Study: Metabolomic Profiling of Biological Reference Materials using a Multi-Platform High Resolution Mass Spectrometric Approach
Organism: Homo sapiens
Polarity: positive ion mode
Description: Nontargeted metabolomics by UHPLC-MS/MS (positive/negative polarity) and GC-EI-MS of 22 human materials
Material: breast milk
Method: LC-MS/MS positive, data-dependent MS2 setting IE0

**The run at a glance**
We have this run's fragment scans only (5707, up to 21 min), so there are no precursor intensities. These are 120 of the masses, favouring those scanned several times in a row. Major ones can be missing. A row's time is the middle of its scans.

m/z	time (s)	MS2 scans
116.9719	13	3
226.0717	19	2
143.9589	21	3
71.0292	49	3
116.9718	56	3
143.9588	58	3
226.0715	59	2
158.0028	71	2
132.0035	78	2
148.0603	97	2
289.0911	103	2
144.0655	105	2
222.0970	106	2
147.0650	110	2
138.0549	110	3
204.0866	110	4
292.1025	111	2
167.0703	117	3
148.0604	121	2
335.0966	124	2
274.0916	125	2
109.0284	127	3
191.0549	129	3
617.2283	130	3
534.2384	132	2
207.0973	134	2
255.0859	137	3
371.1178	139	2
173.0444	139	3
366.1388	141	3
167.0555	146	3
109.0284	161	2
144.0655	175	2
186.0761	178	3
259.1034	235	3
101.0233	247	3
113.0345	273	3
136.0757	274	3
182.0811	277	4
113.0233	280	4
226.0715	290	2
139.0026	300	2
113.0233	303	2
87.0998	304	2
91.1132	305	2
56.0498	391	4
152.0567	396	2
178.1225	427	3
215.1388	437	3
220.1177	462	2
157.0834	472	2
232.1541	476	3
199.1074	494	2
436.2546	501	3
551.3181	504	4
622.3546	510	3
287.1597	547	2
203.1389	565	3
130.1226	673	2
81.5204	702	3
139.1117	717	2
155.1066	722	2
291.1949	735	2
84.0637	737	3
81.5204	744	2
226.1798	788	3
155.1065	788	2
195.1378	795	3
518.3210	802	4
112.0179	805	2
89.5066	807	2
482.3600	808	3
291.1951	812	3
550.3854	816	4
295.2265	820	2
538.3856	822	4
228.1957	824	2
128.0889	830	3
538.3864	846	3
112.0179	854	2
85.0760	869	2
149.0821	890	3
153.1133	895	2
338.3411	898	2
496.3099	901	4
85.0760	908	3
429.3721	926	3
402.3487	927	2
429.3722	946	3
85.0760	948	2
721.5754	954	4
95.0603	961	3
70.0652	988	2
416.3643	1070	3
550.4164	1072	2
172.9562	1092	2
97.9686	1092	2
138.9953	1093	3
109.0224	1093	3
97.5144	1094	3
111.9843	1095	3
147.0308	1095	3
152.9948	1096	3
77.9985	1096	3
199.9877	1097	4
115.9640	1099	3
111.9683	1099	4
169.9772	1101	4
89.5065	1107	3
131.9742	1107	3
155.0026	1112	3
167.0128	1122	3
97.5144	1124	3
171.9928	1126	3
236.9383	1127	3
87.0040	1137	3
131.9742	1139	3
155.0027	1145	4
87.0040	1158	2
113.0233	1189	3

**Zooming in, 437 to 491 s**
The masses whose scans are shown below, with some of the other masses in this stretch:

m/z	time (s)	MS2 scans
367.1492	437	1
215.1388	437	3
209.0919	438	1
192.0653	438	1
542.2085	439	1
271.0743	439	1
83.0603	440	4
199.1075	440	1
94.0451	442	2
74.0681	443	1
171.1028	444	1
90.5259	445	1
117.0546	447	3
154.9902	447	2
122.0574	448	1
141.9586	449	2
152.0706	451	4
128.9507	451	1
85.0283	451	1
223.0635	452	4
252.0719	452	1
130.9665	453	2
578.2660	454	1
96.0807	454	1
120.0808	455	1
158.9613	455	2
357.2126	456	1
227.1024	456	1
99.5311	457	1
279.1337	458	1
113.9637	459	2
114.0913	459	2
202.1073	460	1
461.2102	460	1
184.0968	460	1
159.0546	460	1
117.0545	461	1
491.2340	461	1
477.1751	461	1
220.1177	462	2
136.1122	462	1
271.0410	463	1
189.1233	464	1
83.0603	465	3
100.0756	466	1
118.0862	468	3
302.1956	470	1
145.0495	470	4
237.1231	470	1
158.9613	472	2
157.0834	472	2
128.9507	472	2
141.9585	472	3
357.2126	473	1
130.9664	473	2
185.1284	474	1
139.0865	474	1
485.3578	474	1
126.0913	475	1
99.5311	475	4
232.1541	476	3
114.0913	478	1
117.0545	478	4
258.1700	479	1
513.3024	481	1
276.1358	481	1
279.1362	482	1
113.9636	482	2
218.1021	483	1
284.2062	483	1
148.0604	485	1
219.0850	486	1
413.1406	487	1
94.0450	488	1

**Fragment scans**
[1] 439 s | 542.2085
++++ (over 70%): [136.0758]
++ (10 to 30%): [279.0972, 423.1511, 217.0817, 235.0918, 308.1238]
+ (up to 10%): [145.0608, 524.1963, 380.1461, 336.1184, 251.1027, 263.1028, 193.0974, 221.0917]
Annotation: Formula candidates: C22H32N5O11+, score 0.51. Top candidate: [M+H]+ of C22H31N5O11. Under C22H32N5O11+: fragment formulas: 423.1511 C18H23N4O8+, 380.1461 C17H22N3O7+, 336.1184 C15H18N3O6+, 308.1238 C14H18N3O5+, 279.0972 C13H15N2O5+, 235.0918 C8H15N2O6+, 217.0817 C8H13N2O5+, 145.0608 C5H9N2O3+, 136.0758 C8H10NO+. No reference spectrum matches.

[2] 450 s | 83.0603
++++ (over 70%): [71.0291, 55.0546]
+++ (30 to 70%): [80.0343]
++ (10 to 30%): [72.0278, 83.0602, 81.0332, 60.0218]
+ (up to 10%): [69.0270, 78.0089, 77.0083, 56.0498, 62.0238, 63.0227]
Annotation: C4H7N2+; most likely C4H6N2 as [M+H]+. No structure assigned.

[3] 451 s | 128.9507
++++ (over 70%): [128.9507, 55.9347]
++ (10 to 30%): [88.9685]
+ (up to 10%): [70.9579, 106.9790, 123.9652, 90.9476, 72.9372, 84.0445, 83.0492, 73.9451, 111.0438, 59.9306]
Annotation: Reads as inorganic or metal-containing ion.

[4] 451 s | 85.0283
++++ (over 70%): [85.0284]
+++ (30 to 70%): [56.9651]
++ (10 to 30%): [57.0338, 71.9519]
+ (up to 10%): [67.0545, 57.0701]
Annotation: C4H5O2+; most likely C4H4O2 as [M+H]+. No structure assigned.

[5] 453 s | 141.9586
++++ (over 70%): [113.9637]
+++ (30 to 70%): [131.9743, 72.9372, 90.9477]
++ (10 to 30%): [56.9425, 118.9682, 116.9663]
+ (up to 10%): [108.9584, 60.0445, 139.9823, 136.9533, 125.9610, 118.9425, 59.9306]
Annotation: Reads as inorganic or metal-containing ion.

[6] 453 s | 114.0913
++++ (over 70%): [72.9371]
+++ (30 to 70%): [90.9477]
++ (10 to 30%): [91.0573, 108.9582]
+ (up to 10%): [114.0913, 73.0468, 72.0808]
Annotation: Composition C6H12NO+; not identified further. Another ion of the same compound would help confirm this. Some main peaks are unassigned, so the spectrum may be mixed.

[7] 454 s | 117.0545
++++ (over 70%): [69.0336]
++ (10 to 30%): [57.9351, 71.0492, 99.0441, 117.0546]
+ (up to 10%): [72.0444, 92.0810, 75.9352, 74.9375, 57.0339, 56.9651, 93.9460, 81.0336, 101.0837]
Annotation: C5H9O3+; most likely C5H8O3 as [M+H]+. No structure assigned.
Peak assignments: 117.0546: C5H9O3+ precursor | 99.0441: C5H7O2+ (loss of H2O) | 71.0492: C4H7O+ (loss of CH2O2) | 69.0336: C4H5O+ (loss of CH4O2)
Possible structures (probability): 0.05 3,7-dioxabicyclo[4.1.0]heptan-5-ol, OC1COCC2OC12 as [M+H]+ | 0.04 2,5-Anhydro-xylitol, OCC1OCC(O)C1O as [M+H-H2O]+ | 0.04 2-(hydroxymethyl)-2,3-dihydrofuran-3-ol, OCC1OC=CC1O as [M+H]+ | 0.03 2,6-dioxabicyclo[3.2.0]heptan-4-ol, OC1COC2COC12 as [M+H]+ | 0.84 other

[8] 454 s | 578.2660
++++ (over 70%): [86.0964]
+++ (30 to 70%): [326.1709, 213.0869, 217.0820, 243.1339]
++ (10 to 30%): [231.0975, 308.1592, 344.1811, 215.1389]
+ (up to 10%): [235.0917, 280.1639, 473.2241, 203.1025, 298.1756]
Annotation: C23H40N5O12+; most likely C23H39N5O12 as [M+H]+. No structure assigned.
Peak assignments: 473.2241: C20H33N4O9+ | 344.1811: C15H26N3O6+ | 326.1709: C15H24N3O5+ | 298.1756: C14H24N3O4+ | 243.1339: C11H19N2O4+ | 235.0917: C8H15N2O6+ | 231.0975: C9H15N2O5+ | 217.0820: C8H13N2O5+ | 215.1389: C10H19N2O3+ | 213.0869: C9H13N2O4+ | 203.1025: C8H15N2O4+ | 86.0964: C5H12N+
Possible structures for C23H39N5O12 [M+H]+ (probability): 0.12 CC(C)CC(NC(=O)C(NC(=O)C(N)CCC(=O)O)C(C)O)C(=O)NC(CCC(=O)O)C(=O)NC(CO)C(=O)O (in silico) | 0.05 CCC(C)C(NC(=O)C(CCC(=O)O)NC(=O)C(N)C(C)O)C(=O)NC(CCC(=O)O)C(=O)NC(CO)C(=O)O (in silico) | 0.83 other

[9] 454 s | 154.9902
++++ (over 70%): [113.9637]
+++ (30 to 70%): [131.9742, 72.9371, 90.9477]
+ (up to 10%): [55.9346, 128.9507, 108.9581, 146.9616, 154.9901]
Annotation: Reads as inorganic or metal-containing ion.

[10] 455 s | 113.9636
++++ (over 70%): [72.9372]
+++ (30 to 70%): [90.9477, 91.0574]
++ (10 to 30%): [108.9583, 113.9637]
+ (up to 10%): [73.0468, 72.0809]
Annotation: Reads as iron adduct ion (FeC2H4NO+).

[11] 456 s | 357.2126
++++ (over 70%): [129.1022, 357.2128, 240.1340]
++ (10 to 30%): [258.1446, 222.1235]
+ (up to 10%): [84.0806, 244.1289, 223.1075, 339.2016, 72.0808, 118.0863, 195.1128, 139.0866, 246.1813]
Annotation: Composition C16H29N4O5+; not identified further.
Peak assignments: 357.2128: C16H29N4O5+ precursor | 339.2016: C16H27N4O4+ (loss of H2O) | 258.1446: C11H20N3O4+ (loss of C5H9NO) | 244.1289: C10H18N3O4+ | 240.1340: C11H18N3O3+ | 223.1075: C11H15N2O3+ | 222.1235: C11H16N3O2+ | 129.1022: C6H13N2O+ | 118.0863: C5H12NO2+ | 84.0806: C5H10N+ | 72.0808: C4H10N+
Possible structures (probability): 0.17 Glu-Lys-Val, CC(C)C(NC(=O)C(CCCCN)NC(=O)C(N)CCC(=O)O)C(=O)O as [M+H-H2O]+ | 0.11 CC(C)C(NC(=O)C(CCCCN)NC(=O)C1CCC(=O)N1)C(=O)O as [M+H]+ (in silico) | 0.72 other

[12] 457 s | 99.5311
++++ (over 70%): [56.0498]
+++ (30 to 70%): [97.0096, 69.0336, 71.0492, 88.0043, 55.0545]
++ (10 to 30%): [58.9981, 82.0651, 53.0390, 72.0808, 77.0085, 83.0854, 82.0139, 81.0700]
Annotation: No confident formula. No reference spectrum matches.

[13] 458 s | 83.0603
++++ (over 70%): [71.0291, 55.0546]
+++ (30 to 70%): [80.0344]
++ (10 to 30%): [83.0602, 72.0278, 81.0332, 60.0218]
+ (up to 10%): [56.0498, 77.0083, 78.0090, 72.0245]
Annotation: C4H7N2+; most likely C4H6N2 as [M+H]+. No structure assigned.

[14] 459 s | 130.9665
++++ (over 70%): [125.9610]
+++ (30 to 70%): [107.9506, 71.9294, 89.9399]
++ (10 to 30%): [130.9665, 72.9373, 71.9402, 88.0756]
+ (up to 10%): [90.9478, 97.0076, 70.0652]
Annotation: Reads as inorganic or metal-containing ion.

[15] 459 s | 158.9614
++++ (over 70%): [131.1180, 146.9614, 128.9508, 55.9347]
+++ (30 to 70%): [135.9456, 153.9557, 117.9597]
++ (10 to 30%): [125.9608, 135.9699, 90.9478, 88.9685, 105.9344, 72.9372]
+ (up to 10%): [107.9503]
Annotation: Reads as salt cluster ion.

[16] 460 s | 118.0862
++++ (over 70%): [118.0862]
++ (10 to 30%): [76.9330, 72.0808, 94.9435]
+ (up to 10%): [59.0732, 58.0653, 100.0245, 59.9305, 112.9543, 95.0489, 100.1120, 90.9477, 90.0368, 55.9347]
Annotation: Composition C5H12NO2+; not identified further.

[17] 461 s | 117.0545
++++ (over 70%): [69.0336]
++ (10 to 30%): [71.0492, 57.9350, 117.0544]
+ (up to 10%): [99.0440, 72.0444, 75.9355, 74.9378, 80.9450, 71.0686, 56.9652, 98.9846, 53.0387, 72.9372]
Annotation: C5H9O3+; most likely C5H8O3 as [M+H]+. No structure assigned. This scan alone may not settle the call.
Peak assignments: 117.0544: C5H9O3+ precursor | 99.0440: C5H7O2+ (loss of H2O) | 71.0492: C4H7O+ (loss of CH2O2) | 69.0336: C4H5O+ (loss of CH4O2)

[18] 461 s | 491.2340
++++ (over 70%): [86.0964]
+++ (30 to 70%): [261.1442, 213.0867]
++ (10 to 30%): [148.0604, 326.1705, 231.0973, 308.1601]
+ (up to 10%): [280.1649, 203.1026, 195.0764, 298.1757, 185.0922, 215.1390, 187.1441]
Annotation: C20H35N4O10+; most likely C20H34N4O10 as [M+H]+. No structure assigned. Likely class: Polypeptides.
Peak assignments: 326.1705: C15H24N3O5+ | 308.1601: C15H22N3O4+ | 298.1757: C14H24N3O4+ | 280.1649: C14H22N3O3+ | 261.1442: C11H21N2O5+ | 231.0973: C9H15N2O5+ | 215.1390: C10H19N2O3+ | 213.0867: C9H13N2O4+ | 203.1026: C8H15N2O4+ | 195.0764: C9H11N2O3+ | 187.1441: C9H19N2O2+ | 185.0922: C8H13N2O3+ | 148.0604: C5H10NO4+ | 86.0964: C5H12N+

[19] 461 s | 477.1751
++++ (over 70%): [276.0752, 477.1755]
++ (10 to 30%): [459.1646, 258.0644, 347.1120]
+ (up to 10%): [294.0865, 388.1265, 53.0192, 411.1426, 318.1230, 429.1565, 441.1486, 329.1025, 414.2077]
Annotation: Losses from the precursor: H2O to 459.1646. Formula candidates: C23H24F3N4O4+, score 0.12. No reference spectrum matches.

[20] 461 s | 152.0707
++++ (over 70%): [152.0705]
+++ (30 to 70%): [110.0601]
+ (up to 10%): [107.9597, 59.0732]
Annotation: [M+H]+ of C8H9NO2, probably Acetaminophen, CC(=O)Nc1ccc(O)cc1.
Peak assignments: 152.0705: C8H10NO2+ precursor | 110.0601: C6H8NO+ (loss of C2H2O)
Possible structures for C8H9NO2 [M+H]+ (probability): 0.73 Acetaminophen, CC(=O)Nc1ccc(O)cc1 | 0.27 other

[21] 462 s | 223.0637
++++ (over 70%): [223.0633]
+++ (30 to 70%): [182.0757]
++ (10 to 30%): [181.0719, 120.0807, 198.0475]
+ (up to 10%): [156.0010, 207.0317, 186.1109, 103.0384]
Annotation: By mass alone: 120.0807 C8H10N+, 103.0384 C4H7O3+. No confident formula. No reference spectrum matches.

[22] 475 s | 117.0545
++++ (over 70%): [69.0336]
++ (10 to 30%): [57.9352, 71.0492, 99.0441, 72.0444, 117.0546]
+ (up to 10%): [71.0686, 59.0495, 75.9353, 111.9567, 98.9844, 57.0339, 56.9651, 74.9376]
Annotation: C5H9O3+; most likely C5H8O3 as [M+H]+. No structure assigned. This scan alone may not settle the call.
Peak assignments: 117.0546: C5H9O3+ precursor | 99.0441: C5H7O2+ (loss of H2O) | 71.0492: C4H7O+ (loss of CH2O2) | 69.0336: C4H5O+ (loss of CH4O2) | 59.0495: C3H7O+ (loss of C2H2O2)
Possible structures for C5H8O3 [M+H]+ (probability): 0.05 oxolane-3-carboxylic acid, O=C(O)C1CCOC1 | 0.05 3-methyloxetane-3-carboxylic acid, CC1(C(=O)O)COC1 | 0.90 other

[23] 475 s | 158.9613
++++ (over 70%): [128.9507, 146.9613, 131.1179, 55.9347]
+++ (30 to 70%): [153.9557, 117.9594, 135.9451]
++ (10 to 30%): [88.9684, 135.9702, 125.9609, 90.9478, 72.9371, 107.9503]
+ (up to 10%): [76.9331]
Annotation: Reads as salt cluster ion.

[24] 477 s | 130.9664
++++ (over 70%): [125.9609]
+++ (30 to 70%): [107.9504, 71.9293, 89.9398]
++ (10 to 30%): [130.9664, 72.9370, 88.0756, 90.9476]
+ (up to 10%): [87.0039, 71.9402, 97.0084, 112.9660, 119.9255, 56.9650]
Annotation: Reads as inorganic or metal-containing ion.

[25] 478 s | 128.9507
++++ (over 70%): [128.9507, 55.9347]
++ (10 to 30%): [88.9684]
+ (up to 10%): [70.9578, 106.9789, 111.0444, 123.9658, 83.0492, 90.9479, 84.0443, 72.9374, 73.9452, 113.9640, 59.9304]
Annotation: Reads as inorganic or metal-containing ion.

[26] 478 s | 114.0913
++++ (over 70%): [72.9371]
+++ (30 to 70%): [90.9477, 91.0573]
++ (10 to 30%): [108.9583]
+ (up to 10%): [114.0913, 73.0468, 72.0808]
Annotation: Composition C6H12NO+; not identified further. Another ion of the same compound would help confirm this. Some main peaks are unassigned, so the spectrum may be mixed.

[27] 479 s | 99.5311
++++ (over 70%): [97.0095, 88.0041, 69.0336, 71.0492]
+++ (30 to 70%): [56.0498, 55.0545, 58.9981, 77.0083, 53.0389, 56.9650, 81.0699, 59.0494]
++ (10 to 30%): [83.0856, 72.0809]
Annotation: No confident formula. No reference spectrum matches.

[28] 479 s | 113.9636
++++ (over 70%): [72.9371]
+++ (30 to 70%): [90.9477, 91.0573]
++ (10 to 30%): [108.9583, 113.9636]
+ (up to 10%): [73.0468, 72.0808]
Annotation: Reads as iron adduct ion (FeC2H4NO+).

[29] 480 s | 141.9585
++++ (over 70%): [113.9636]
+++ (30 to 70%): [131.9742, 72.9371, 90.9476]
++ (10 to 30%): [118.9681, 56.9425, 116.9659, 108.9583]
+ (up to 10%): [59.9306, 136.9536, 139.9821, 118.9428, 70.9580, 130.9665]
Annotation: Reads as inorganic or metal-containing ion.

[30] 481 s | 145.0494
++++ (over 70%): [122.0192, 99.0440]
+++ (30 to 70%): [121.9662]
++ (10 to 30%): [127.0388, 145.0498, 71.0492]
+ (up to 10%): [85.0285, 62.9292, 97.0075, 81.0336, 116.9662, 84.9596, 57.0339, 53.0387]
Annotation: Composition C6H9O4+; not identified further. Some main peaks are unassigned, so the spectrum may be mixed.

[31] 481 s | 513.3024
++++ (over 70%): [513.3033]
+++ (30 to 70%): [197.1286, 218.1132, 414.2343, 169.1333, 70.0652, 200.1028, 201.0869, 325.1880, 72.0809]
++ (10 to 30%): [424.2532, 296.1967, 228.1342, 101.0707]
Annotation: C23H41N6O7+; most likely C23H40N6O7 as [M+H]+. No structure assigned. Likely class: Polypeptides.
Peak assignments: 513.3033: C23H41N6O7+ precursor | 414.2343: C18H32N5O6+ (loss of C5H9NO) | 296.1967: C15H26N3O3+ | 228.1342: C10H18N3O3+ | 218.1132: C8H16N3O4+ | 201.0869: C8H13N2O4+ | 200.1028: C8H14N3O3+ | 197.1286: C10H17N2O2+ | 169.1333: C9H17N2O+ | 101.0707: C4H9N2O+ | 72.0809: C4H10N+ | 70.0652: C4H8N+
Possible structures for C23H40N6O7 [M+H]+ (probability): 0.21 CC(NC(=O)C(CCC(N)=O)NC(=O)C(NC(=O)C1CCCN1C(=O)C(N)C(C)C)C(C)C)C(=O)O (in silico) | 0.79 other

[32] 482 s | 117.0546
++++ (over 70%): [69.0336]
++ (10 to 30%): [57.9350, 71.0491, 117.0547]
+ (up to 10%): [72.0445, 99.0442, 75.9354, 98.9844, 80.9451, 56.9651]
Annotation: C5H9O3+; most likely C5H8O3 as [M+H]+. No structure assigned.
Peak assignments: 117.0547: C5H9O3+ precursor | 99.0442: C5H7O2+ (loss of H2O) | 71.0491: C4H7O+ (loss of CH2O2) | 69.0336: C4H5O+ (loss of CH4O2)
Possible structures (probability): 0.05 3,7-dioxabicyclo[4.1.0]heptan-5-ol, OC1COCC2OC12 as [M+H]+ | 0.04 2,5-Anhydro-xylitol, OCC1OCC(O)C1O as [M+H-H2O]+ | 0.04 2-(hydroxymethyl)-2,3-dihydrofuran-3-ol, OCC1OC=CC1O as [M+H]+ | 0.03 2,6-dioxabicyclo[3.2.0]heptan-4-ol, OC1COC2COC12 as [M+H]+ | 0.84 other

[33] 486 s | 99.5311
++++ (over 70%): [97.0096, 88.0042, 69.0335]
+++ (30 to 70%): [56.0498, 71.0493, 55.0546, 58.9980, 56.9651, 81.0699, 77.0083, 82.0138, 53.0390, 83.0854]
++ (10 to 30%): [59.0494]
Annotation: No confident formula. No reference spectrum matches.

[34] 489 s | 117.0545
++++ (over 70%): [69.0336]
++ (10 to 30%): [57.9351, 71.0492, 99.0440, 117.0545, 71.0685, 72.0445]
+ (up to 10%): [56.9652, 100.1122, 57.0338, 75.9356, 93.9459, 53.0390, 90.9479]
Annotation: C5H9O3+; most likely C5H8O3 as [M+H]+. No structure assigned.
Peak assignments: 117.0545: C5H9O3+ precursor | 99.0440: C5H7O2+ (loss of H2O) | 71.0492: C4H7O+ (loss of CH2O2) | 69.0336: C4H5O+ (loss of CH4O2) | 57.0338: C3H5O+ (loss of C2H4O2)

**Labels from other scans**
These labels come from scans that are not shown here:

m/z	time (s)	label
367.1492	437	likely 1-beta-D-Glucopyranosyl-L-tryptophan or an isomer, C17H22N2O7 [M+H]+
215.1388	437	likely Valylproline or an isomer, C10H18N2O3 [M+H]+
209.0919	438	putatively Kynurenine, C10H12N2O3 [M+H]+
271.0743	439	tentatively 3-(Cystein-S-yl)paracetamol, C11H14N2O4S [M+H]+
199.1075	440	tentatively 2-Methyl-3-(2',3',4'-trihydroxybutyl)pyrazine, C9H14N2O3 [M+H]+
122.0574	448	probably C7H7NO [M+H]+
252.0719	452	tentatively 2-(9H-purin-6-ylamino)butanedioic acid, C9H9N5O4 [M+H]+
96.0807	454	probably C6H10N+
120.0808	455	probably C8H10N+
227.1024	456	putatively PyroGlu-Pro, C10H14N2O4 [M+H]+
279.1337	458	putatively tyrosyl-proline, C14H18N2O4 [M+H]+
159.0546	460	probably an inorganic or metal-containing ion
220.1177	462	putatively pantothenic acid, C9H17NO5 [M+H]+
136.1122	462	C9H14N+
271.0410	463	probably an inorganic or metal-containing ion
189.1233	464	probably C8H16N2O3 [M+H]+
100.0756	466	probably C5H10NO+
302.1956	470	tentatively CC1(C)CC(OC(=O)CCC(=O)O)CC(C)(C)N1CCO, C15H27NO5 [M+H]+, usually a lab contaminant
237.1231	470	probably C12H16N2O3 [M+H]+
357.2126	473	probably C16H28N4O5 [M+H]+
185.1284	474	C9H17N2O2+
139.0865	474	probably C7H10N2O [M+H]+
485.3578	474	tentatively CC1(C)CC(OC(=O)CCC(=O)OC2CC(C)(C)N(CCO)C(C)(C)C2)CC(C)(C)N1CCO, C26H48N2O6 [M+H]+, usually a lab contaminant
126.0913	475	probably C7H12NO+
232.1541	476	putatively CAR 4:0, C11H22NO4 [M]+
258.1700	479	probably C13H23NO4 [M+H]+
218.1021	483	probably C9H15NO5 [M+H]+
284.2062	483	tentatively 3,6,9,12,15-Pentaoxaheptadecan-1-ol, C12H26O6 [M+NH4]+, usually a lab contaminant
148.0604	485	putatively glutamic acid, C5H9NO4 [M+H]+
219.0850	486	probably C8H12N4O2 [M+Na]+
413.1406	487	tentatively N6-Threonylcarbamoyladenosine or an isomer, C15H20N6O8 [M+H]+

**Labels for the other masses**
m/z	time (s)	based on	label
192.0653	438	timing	probably [M+H-NH3]+ of the molecule that gives 209.0919 (putatively Kynurenine)
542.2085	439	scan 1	unknown
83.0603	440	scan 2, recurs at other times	probably C4H6N2 [M+H]+ (perhaps background, or a peak's tail)
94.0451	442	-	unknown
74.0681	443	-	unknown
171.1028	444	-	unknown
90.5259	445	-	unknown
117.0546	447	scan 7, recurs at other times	probably C5H8O3 [M+H]+ (perhaps background, or a peak's tail)
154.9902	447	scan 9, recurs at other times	probably an inorganic or metal-containing ion (perhaps background, or a peak's tail)
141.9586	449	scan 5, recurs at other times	probably an inorganic or metal-containing ion (perhaps background, or a peak's tail)
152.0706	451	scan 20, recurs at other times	likely Acetaminophen, C8H9NO2 [M+H]+ (perhaps background, or a peak's tail)
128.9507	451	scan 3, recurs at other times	probably an inorganic or metal-containing ion (perhaps background, or a peak's tail)
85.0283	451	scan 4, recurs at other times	probably C4H4O2 [M+H]+ (perhaps background, or a peak's tail)
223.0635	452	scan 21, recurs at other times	unknown (perhaps background, or a peak's tail)
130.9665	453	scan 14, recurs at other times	probably an inorganic or metal-containing ion (perhaps background, or a peak's tail)
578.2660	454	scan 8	probably C23H39N5O12 [M+H]+
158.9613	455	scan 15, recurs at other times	probably a salt cluster ion (perhaps background, or a peak's tail)
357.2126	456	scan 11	C16H29N4O5+
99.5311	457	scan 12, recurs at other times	unknown (perhaps background, or a peak's tail)
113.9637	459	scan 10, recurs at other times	probably an iron adduct ion (perhaps background, or a peak's tail)
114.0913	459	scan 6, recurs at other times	probably C6H12NO+ (the spectrum may be mixed) (perhaps background, or a peak's tail)
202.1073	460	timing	probably [M+H-H2O]+ of the molecule that gives 220.1177 (putatively pantothenic acid)
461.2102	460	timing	probably [2M+Na]+ of the molecule that gives 220.1177 (putatively pantothenic acid)
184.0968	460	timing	probably [M+H-2H2O]+ of the molecule that gives 220.1177 (putatively pantothenic acid)
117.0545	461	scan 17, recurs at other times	probably C5H8O3 [M+H]+ (perhaps background, or a peak's tail)
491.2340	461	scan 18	probably C20H34N4O10 [M+H]+
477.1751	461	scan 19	unknown
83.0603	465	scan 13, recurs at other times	probably C4H6N2 [M+H]+ (perhaps background, or a peak's tail)
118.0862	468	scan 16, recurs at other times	probably C5H12NO2+ (perhaps background, or a peak's tail)
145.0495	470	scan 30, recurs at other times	probably C6H9O4+ (the spectrum may be mixed) (perhaps background, or a peak's tail)
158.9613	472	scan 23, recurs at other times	probably a salt cluster ion (perhaps background, or a peak's tail)
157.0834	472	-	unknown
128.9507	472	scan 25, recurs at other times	probably an inorganic or metal-containing ion (perhaps background, or a peak's tail)
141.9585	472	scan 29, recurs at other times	probably an inorganic or metal-containing ion (perhaps background, or a peak's tail)
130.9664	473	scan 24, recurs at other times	probably an inorganic or metal-containing ion (perhaps background, or a peak's tail)
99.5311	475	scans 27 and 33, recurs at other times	unknown (perhaps background, or a peak's tail)
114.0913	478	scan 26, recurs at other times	probably C6H12NO+ (the spectrum may be mixed) (perhaps background, or a peak's tail)
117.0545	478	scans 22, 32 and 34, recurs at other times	probably C5H8O3 [M+H]+ (perhaps background, or a peak's tail)
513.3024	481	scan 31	probably C23H40N6O7 [M+H]+
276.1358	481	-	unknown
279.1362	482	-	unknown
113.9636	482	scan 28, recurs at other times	probably an iron adduct ion (perhaps background, or a peak's tail)
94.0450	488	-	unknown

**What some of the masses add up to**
- At 438 s, 2 masses probably come from one molecule, putatively Kynurenine (C10H12N2O3): 209.0919 [M+H]+ and 192.0653 [M+H-NH3]+.
- At 462 s, 4 masses probably come from one molecule, putatively pantothenic acid (C9H17NO5): 220.1177 [M+H]+, 202.1073 [M+H-H2O]+, 184.0968 [M+H-2H2O]+ and 461.2102 [2M+Na]+.